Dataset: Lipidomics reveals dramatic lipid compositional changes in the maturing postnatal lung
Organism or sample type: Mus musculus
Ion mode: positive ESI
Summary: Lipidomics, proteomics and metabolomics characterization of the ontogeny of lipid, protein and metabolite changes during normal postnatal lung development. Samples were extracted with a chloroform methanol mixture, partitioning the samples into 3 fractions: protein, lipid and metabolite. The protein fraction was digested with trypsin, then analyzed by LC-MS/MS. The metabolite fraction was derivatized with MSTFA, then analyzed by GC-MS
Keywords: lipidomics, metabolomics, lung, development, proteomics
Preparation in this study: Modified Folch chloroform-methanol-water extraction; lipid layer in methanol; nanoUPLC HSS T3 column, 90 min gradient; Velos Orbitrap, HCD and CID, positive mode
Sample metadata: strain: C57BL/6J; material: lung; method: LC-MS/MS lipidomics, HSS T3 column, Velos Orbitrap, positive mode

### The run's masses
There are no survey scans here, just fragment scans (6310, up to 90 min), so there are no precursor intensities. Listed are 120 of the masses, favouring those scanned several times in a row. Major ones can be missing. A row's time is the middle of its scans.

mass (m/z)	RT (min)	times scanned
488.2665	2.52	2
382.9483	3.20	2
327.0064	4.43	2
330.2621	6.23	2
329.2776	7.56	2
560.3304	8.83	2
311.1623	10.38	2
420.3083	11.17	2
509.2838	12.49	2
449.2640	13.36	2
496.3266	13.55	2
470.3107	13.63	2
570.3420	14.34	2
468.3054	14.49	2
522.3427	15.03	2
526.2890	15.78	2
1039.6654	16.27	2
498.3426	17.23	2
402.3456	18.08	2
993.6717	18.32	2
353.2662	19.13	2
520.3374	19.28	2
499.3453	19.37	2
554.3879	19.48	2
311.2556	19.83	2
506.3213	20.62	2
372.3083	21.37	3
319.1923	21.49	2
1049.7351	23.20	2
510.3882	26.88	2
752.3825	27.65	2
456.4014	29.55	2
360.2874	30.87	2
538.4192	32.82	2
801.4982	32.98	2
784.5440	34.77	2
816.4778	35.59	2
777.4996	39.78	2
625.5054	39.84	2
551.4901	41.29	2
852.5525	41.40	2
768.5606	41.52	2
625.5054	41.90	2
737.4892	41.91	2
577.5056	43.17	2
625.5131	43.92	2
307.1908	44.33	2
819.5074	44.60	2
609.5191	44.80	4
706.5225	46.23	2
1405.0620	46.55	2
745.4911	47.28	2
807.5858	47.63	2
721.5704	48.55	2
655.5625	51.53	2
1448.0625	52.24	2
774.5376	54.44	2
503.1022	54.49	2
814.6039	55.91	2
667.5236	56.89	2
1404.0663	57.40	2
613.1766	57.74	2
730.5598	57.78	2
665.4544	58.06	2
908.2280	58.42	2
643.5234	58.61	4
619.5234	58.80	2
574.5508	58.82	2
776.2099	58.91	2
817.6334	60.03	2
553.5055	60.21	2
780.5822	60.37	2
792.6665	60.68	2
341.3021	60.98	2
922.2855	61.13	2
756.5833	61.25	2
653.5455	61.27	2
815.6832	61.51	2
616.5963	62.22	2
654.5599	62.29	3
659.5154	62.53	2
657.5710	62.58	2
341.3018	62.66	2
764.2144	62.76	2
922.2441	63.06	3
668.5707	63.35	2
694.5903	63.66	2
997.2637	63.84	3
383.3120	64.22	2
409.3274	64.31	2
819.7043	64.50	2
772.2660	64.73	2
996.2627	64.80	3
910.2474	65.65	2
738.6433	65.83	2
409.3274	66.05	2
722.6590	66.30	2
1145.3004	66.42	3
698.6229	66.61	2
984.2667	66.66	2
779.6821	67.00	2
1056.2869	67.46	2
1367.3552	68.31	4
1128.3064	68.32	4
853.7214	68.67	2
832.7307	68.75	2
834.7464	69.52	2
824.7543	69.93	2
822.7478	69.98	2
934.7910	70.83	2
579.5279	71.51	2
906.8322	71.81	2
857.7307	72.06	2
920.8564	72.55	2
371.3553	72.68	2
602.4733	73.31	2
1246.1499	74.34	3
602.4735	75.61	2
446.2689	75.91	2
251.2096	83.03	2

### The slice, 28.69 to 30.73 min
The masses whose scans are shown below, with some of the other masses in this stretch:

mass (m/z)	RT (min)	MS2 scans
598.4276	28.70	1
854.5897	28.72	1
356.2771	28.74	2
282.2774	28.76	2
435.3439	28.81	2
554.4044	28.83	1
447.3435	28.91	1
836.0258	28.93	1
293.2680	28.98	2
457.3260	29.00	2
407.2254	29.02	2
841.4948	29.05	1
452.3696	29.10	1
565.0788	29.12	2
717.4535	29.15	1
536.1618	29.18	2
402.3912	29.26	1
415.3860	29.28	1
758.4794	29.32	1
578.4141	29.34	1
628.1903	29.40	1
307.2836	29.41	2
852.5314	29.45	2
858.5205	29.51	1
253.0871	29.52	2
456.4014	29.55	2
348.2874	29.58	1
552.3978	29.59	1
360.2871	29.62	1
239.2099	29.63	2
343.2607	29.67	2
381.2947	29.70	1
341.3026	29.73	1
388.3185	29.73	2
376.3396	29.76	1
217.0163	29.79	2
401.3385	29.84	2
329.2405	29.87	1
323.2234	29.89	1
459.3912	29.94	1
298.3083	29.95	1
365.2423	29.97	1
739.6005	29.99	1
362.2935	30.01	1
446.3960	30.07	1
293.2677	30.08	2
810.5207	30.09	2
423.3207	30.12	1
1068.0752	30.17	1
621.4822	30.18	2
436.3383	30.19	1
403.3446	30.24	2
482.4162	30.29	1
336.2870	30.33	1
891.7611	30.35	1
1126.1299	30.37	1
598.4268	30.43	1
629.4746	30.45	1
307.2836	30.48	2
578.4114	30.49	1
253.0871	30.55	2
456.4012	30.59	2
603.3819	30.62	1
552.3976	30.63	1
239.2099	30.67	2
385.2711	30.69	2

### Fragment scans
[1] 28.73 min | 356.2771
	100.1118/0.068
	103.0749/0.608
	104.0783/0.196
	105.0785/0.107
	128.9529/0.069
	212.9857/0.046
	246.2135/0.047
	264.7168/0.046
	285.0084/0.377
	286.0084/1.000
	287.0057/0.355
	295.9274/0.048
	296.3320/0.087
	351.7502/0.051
By mass alone: 103.0749 C5H11O2+, 100.1118 C6H14N+. No confident formula. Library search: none.

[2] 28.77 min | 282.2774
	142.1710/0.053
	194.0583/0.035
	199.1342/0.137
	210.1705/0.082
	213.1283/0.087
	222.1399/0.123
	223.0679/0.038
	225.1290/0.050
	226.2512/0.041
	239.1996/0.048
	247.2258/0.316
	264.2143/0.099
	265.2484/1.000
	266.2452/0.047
Best ion formula, uncertain: C18H36NO+.

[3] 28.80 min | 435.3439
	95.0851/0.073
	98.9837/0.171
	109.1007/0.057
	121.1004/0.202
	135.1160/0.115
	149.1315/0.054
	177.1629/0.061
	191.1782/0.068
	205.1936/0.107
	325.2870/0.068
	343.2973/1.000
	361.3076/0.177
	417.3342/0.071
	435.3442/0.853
Likely formula C27H46O4 ([M+H]+, ion C27H47O4+). Class: Glycerolipids.
Assigned peaks:
  435.3442 = C27H47O4+ precursor
  417.3342 = C27H45O3+
  361.3076 = C24H41O2+
  343.2973 = C24H39O+
  325.2870 = C24H37+
  205.1936 = C15H25+
  191.1782 = C14H23+
  177.1629 = C13H21+
  149.1315 = C11H17+
  135.1160 = C10H15+
  121.1004 = C9H13+
  109.1007 = C8H13+
  95.0851 = C7H11+

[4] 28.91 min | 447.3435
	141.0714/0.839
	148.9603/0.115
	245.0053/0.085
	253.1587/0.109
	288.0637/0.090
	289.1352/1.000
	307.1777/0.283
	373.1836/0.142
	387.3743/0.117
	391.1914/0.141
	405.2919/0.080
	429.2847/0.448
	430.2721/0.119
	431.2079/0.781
Best ion formula, uncertain: C28H47O4+. Some main peaks are unassigned, so the spectrum may be mixed.

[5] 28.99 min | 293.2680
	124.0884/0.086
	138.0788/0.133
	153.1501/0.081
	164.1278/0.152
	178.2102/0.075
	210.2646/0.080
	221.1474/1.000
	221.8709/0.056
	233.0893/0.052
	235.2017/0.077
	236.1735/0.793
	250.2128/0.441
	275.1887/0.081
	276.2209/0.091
Composition C17H33N4+; not identified further. A better scan would help confirm this. Some main peaks are unassigned, so the spectrum may be mixed.

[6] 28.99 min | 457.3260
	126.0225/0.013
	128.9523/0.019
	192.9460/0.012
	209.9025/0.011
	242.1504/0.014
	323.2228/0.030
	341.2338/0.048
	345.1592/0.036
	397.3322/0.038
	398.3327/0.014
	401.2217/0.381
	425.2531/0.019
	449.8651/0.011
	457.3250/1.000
Best ion formula, uncertain: C27H46NaO4+. This ion alone may not settle the call.

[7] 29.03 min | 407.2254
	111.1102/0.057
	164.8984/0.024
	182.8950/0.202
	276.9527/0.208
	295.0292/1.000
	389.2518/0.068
Composition C20H39O4S2+; not identified further. A better scan would help confirm this. Some main peaks are unassigned, so the spectrum may be mixed.

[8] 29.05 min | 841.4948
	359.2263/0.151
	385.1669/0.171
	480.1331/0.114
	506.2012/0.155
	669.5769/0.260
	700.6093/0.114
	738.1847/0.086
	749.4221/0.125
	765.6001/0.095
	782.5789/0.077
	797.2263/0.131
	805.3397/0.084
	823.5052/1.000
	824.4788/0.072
Best ion formula, uncertain: C46H75NaO10P+. This ion alone may not settle the call. Some main peaks are unassigned, so the spectrum may be mixed.

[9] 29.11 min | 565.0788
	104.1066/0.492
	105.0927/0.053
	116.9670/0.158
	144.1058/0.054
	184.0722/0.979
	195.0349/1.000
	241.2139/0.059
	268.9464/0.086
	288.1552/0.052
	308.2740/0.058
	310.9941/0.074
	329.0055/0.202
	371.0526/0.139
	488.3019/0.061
Tentatively dTDP-D-glucose, Cc1cn(C2CC(O)C(COP(=O)(O)OP(=O)(O)OC3OC(CO)C(O)C(O)C3O)O2)c(=O)[nH]c1=O or a related isomer (C16H26N2O16P2, [M+H]+). A better scan would help confirm this.
Chance of each structure for C16H26N2O16P2 [M+H]+:
  dTDP-D-glucose, Cc1cn(C2CC(O)C(COP(=O)(O)OP(=O)(O)OC3OC(CO)C(O)C(O)C3O)O2)c(=O)[nH]c1=O, p=27%
  other, p=73%
Assigned peaks:
  371.0526 = C14H17N2O6P2+
  184.0722 = C5H15NO4P+
  104.1066 = C5H14NO+

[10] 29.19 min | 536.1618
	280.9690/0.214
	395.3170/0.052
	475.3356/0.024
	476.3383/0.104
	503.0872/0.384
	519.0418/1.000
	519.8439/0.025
Likely siloxane background ion. A better scan would help confirm this.

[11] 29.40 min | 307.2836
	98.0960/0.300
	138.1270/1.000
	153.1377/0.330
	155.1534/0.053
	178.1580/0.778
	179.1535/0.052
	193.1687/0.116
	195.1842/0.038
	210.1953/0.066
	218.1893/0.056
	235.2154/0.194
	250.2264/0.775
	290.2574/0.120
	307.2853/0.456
Likely formula C18H34N4 ([M+H]+, ion C18H35N4+).
Chance of each structure for C18H34N4 [M+H]+:
  CC1(C)CC(=NN=C2CC(C)(C)NC(C)(C)C2)CC(C)(C)N1, p=22%
  CCC1CC(=NN=C2CC(C)(C)NC(C)(C)C2)CC(C)(C)N1, p=9%
  other, p=69%
Assigned peaks:
  307.2853 = C18H35N4+ precursor
  290.2574 = C18H32N3+
  250.2264 = C15H28N3+
  235.2154 = C15H27N2+
  218.1893 = C15H24N+
  210.1953 = C12H24N3+
  193.1687 = C12H21N2+
  179.1535 = C11H19N2+
  178.1580 = C12H20N+
  155.1534 = C9H19N2+
  153.1377 = C9H17N2+
  138.1270 = C9H16N+
  98.0960 = C6H12N+

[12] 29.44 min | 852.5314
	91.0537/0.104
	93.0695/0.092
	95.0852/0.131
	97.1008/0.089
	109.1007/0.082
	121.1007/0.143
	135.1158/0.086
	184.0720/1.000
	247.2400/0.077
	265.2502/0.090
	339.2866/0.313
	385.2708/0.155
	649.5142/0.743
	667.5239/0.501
Likely formula C46H78NO11P ([M+H]+, ion C46H79NO11P+).
Assigned peaks:
  339.2866 = C21H39O3+
  265.2502 = C18H33O+
  247.2400 = C18H31+
  184.0720 = C5H15NO4P+
  135.1158 = C10H15+
  121.1007 = C9H13+
  109.1007 = C8H13+
  97.1008 = C7H13+
  95.0852 = C7H11+
  93.0695 = C7H9+
  91.0537 = C7H7+

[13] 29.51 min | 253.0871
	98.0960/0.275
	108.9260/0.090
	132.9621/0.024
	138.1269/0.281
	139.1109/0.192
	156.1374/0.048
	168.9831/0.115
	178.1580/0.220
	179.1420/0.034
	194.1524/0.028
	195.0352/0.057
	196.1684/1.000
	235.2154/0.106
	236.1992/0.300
By mass alone: 139.1109 C9H15O+. No confident formula. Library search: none.

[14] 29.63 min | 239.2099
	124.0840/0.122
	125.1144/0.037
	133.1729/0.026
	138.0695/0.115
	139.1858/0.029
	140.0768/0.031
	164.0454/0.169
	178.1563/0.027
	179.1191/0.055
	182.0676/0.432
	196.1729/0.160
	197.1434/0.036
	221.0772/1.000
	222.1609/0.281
Composition C14H27N2O+; not identified further. A better scan would help confirm this. Some main peaks are unassigned, so the spectrum may be mixed.

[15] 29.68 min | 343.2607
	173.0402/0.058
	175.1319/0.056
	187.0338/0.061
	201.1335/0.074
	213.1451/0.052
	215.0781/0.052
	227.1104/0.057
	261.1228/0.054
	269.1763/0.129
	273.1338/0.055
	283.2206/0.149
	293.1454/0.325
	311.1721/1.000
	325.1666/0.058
Composition C23H35O2+; not identified further. A better scan would help confirm this. Some main peaks are unassigned, so the spectrum may be mixed.

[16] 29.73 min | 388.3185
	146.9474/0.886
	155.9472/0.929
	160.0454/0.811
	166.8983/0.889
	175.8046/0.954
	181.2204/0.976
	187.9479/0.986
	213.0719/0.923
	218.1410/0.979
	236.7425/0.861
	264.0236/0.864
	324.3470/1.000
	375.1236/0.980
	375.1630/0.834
Best ion formula, uncertain: C25H42NO2+. A better scan would help confirm this.

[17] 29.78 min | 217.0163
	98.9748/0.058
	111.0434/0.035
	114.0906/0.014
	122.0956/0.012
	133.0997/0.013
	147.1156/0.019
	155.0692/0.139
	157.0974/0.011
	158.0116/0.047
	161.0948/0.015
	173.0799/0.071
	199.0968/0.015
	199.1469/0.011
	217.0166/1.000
By mass alone: 111.0434 C6H7O2+. No confident formula. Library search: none.

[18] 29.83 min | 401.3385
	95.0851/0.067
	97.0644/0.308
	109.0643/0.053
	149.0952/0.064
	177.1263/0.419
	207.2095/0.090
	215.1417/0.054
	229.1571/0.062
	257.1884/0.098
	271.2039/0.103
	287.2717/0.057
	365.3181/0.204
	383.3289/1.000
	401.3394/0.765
Level 3: C27H44O2 | [M+H]+ | 7-alpha-hydroxy-4-cholesten-3-one or isomer | CC(C)CCCC(C)C1CCC2C3C(O)CC4=CC(=O)CCC4(C)C3CCC12C Ambiguous: 7alpha-Hydroxy-4-cholesten-3-one (CC(C)CCCC(C)C1CCC2C3C(O)C=C4CC(=O)CCC4(C)C3CCC12C) fits too.
Assigned peaks:
  401.3394 = C27H45O2+ precursor
  383.3289 = C27H43O+
  365.3181 = C27H41+
  287.2717 = C21H35+
  271.2039 = C19H27O+
  257.1884 = C18H25O+
  229.1571 = C16H21O+
  207.2095 = C15H27+
  177.1263 = C12H17O+
  149.0952 = C10H13O+
  97.0644 = C6H9O+
  95.0851 = C7H11+

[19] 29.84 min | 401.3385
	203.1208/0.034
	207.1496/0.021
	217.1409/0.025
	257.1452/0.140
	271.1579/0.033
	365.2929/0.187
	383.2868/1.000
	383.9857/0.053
Composition C27H45O2+; not identified further. A better scan would help confirm this. Some main peaks are unassigned, so the spectrum may be mixed.

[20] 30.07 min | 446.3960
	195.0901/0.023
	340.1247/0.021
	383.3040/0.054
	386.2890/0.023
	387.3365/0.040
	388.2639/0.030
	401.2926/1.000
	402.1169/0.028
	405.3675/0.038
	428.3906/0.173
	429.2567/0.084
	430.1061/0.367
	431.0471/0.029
Best ion formula, uncertain: C29H52NO2+. Some main peaks are unassigned, so the spectrum may be mixed.

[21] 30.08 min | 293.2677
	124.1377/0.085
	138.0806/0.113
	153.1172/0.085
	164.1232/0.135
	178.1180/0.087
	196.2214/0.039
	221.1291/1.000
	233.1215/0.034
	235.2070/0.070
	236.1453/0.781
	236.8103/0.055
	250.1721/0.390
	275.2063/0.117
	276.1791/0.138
Composition C17H33N4+; not identified further. A better scan would help confirm this. Some main peaks are unassigned, so the spectrum may be mixed.

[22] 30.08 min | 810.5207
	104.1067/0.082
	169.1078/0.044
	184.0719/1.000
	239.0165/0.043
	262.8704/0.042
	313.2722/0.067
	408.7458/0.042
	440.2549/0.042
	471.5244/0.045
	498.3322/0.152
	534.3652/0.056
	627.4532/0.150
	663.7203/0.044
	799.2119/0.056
Best ion formula, uncertain: C44H77NO10P+.
Chance of each structure:
  CCCCCC=CCC1C(=CC2OC2CCCC(=O)OC(COC(=O)CCCCCCCCCCCCCCC)COP(=O)([O-])OCC[N+](C)(C)C)C(=O)CC1O as [M+H-H2O]+, p=10%
  CCCCCC=CCC1C=CC(=O)C1=CC1OC1CCCC(=O)OC(COC(=O)CCCCCCCCCCCCCCC)COP(=O)([O-])OCC[N+](C)(C)C as [M+H]+, p=5%
  CCCCCC=CCC1C=CC(=O)C1=CC1OC1CCCC(=O)OC(COC(=O)CCCCCCCCCCCCCCC)COP(=O)(O)OCC[N+](C)(C)C as [M]+, p=4%
  CCCCCCCCCCCCCCCC(=O)OCC(COP(=O)([O-])OCC[N+](C)(C)C)OC(=O)CCCC=CCC1C=CC(=O)C1=CC1OC1CCCCC as [M+H]+, p=3%
  other, p=78%
Assigned peaks:
  498.3322 = C27H49NO5P+
  313.2722 = C19H37O3+
  239.0165 = C10H7O7+
  184.0719 = C5H15NO4P+
  104.1067 = C5H14NO+

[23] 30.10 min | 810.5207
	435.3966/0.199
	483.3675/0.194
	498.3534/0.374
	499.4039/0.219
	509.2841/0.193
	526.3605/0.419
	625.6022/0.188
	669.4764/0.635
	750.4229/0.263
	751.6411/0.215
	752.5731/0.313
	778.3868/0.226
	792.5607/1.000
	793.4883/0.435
Best ion formula, uncertain: C44H77NO10P+. A better scan would help confirm this.

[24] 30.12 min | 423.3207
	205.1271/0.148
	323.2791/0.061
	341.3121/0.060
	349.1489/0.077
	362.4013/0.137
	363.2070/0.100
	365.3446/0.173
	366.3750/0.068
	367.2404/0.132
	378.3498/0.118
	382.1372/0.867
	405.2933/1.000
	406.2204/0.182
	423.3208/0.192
Best ion formula, uncertain: C27H44NaO2+. This ion alone may not settle the call. Some main peaks are unassigned, so the spectrum may be mixed.

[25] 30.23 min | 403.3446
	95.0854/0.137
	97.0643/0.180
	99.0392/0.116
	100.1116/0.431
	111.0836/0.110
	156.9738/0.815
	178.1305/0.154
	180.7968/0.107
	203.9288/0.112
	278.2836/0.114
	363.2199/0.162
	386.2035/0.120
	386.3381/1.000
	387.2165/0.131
By mass alone: 100.1116 C6H14N+, 97.0643 C6H9O+, 95.0854 C7H11+. No confident formula. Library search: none.

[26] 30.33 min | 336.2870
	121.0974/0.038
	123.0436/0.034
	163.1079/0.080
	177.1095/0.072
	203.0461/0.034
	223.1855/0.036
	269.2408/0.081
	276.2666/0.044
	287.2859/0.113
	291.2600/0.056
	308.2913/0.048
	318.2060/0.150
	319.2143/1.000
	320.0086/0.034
Best ion formula, uncertain: C21H38NO2+. Some main peaks are unassigned, so the spectrum may be mixed.

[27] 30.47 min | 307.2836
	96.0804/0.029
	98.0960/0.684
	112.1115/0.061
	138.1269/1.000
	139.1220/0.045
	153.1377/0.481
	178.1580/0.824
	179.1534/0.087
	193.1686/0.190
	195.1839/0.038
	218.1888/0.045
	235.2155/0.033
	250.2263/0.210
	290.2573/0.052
Likely formula C18H34N4 ([M+H]+, ion C18H35N4+).
Chance of each structure for C18H34N4 [M+H]+:
  CC1(C)CC(=NN=C2CC(C)(C)NC(C)(C)C2)CC(C)(C)N1, p=22%
  CCC1CC(=NN=C2CC(C)(C)NC(C)(C)C2)CC(C)(C)N1, p=9%
  other, p=69%
Assigned peaks:
  290.2573 = C18H32N3+
  250.2263 = C15H28N3+
  218.1888 = C15H24N+
  193.1686 = C12H21N2+
  179.1534 = C11H19N2+
  178.1580 = C12H20N+
  153.1377 = C9H17N2+
  139.1220 = C8H15N2+
  138.1269 = C9H16N+
  112.1115 = C7H14N+
  98.0960 = C6H12N+

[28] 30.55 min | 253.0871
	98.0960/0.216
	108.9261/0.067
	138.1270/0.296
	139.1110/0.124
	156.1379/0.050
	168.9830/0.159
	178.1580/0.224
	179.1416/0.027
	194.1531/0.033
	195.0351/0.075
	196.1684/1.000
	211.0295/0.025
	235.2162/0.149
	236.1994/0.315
By mass alone: 139.1110 C9H15O+. No confident formula. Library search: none.

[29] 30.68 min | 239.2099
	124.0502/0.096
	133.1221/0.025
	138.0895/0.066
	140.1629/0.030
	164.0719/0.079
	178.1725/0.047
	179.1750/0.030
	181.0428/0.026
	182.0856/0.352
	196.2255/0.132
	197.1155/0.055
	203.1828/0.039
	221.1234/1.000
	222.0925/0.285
Composition C14H27N2O+; not identified further. A better scan would help confirm this. Some main peaks are unassigned, so the spectrum may be mixed.

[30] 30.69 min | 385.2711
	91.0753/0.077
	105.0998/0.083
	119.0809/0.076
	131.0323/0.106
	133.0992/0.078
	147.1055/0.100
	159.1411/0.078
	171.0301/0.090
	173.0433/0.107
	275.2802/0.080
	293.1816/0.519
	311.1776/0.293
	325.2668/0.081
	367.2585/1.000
Composition C25H37O3+; not identified further. A better scan would help confirm this. Some main peaks are unassigned, so the spectrum may be mixed.

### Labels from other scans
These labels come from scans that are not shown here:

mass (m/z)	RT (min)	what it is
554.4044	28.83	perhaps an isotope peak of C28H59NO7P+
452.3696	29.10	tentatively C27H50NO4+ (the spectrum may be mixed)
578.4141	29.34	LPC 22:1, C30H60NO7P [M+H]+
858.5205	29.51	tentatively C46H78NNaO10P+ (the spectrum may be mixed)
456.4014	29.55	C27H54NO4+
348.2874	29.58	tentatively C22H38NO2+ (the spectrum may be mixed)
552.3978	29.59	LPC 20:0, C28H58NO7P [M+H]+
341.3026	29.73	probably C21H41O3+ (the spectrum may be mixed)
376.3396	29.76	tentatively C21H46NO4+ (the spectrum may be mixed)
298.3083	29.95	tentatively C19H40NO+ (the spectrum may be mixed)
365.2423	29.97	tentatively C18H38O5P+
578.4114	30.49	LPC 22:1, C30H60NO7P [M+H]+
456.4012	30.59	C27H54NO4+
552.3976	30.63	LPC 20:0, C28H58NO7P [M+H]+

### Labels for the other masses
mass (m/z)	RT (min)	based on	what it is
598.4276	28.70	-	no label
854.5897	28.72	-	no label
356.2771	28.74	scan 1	no label
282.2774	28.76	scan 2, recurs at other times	tentatively C18H36NO+ (perhaps background, or a peak's tail)
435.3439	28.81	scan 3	probably C27H46O4 [M+H]+
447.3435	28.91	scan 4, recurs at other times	tentatively C28H47O4+ (the spectrum may be mixed) (perhaps background, or a peak's tail)
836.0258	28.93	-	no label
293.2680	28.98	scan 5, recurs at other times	probably C17H33N4+ (the spectrum may be mixed) (perhaps background, or a peak's tail)
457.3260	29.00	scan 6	tentatively C27H46NaO4+
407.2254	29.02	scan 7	probably C20H39O4S2+ (the spectrum may be mixed)
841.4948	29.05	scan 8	tentatively C46H75NaO10P+ (the spectrum may be mixed)
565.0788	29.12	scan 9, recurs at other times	tentatively dTDP-D-glucose or an isomer, C16H26N2O16P2 [M+H]+ (perhaps background, or a peak's tail)
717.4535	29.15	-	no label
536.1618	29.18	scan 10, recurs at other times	probably a siloxane background ion (perhaps background, or a peak's tail)
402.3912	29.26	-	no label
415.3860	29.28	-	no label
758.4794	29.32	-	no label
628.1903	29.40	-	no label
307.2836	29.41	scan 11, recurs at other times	probably C18H34N4 [M+H]+ (perhaps background, or a peak's tail)
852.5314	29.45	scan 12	probably C46H78NO11P [M+H]+
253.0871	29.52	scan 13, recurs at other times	no label (perhaps background, or a peak's tail)
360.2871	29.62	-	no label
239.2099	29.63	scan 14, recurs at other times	probably C14H27N2O+ (the spectrum may be mixed) (perhaps background, or a peak's tail)
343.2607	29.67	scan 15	probably C23H35O2+ (the spectrum may be mixed)
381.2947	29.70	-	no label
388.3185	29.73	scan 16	tentatively C25H42NO2+
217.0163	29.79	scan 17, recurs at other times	no label (perhaps background, or a peak's tail)
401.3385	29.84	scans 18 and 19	tentatively 7-alpha-hydroxy-4-cholesten-3-one or an isomer, C27H44O2 [M+H]+
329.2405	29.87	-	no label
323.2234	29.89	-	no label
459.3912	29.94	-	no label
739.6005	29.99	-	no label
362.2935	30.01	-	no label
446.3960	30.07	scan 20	tentatively C29H52NO2+ (the spectrum may be mixed)
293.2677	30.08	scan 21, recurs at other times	probably C17H33N4+ (the spectrum may be mixed) (perhaps background, or a peak's tail)
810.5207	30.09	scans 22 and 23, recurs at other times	tentatively C44H77NO10P+ (perhaps background, or a peak's tail)
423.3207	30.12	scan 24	tentatively C27H44NaO2+ (the spectrum may be mixed)
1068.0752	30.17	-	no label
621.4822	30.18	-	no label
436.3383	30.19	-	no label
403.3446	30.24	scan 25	no label
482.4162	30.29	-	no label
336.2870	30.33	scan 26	tentatively C21H38NO2+ (the spectrum may be mixed)
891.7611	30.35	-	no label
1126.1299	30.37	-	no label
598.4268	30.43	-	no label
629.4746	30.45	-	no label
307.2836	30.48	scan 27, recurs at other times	probably C18H34N4 [M+H]+ (perhaps background, or a peak's tail)
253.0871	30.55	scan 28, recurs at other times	no label (perhaps background, or a peak's tail)
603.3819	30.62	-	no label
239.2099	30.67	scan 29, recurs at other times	probably C14H27N2O+ (the spectrum may be mixed) (perhaps background, or a peak's tail)
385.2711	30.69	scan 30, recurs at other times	probably C25H37O3+ (the spectrum may be mixed) (perhaps background, or a peak's tail)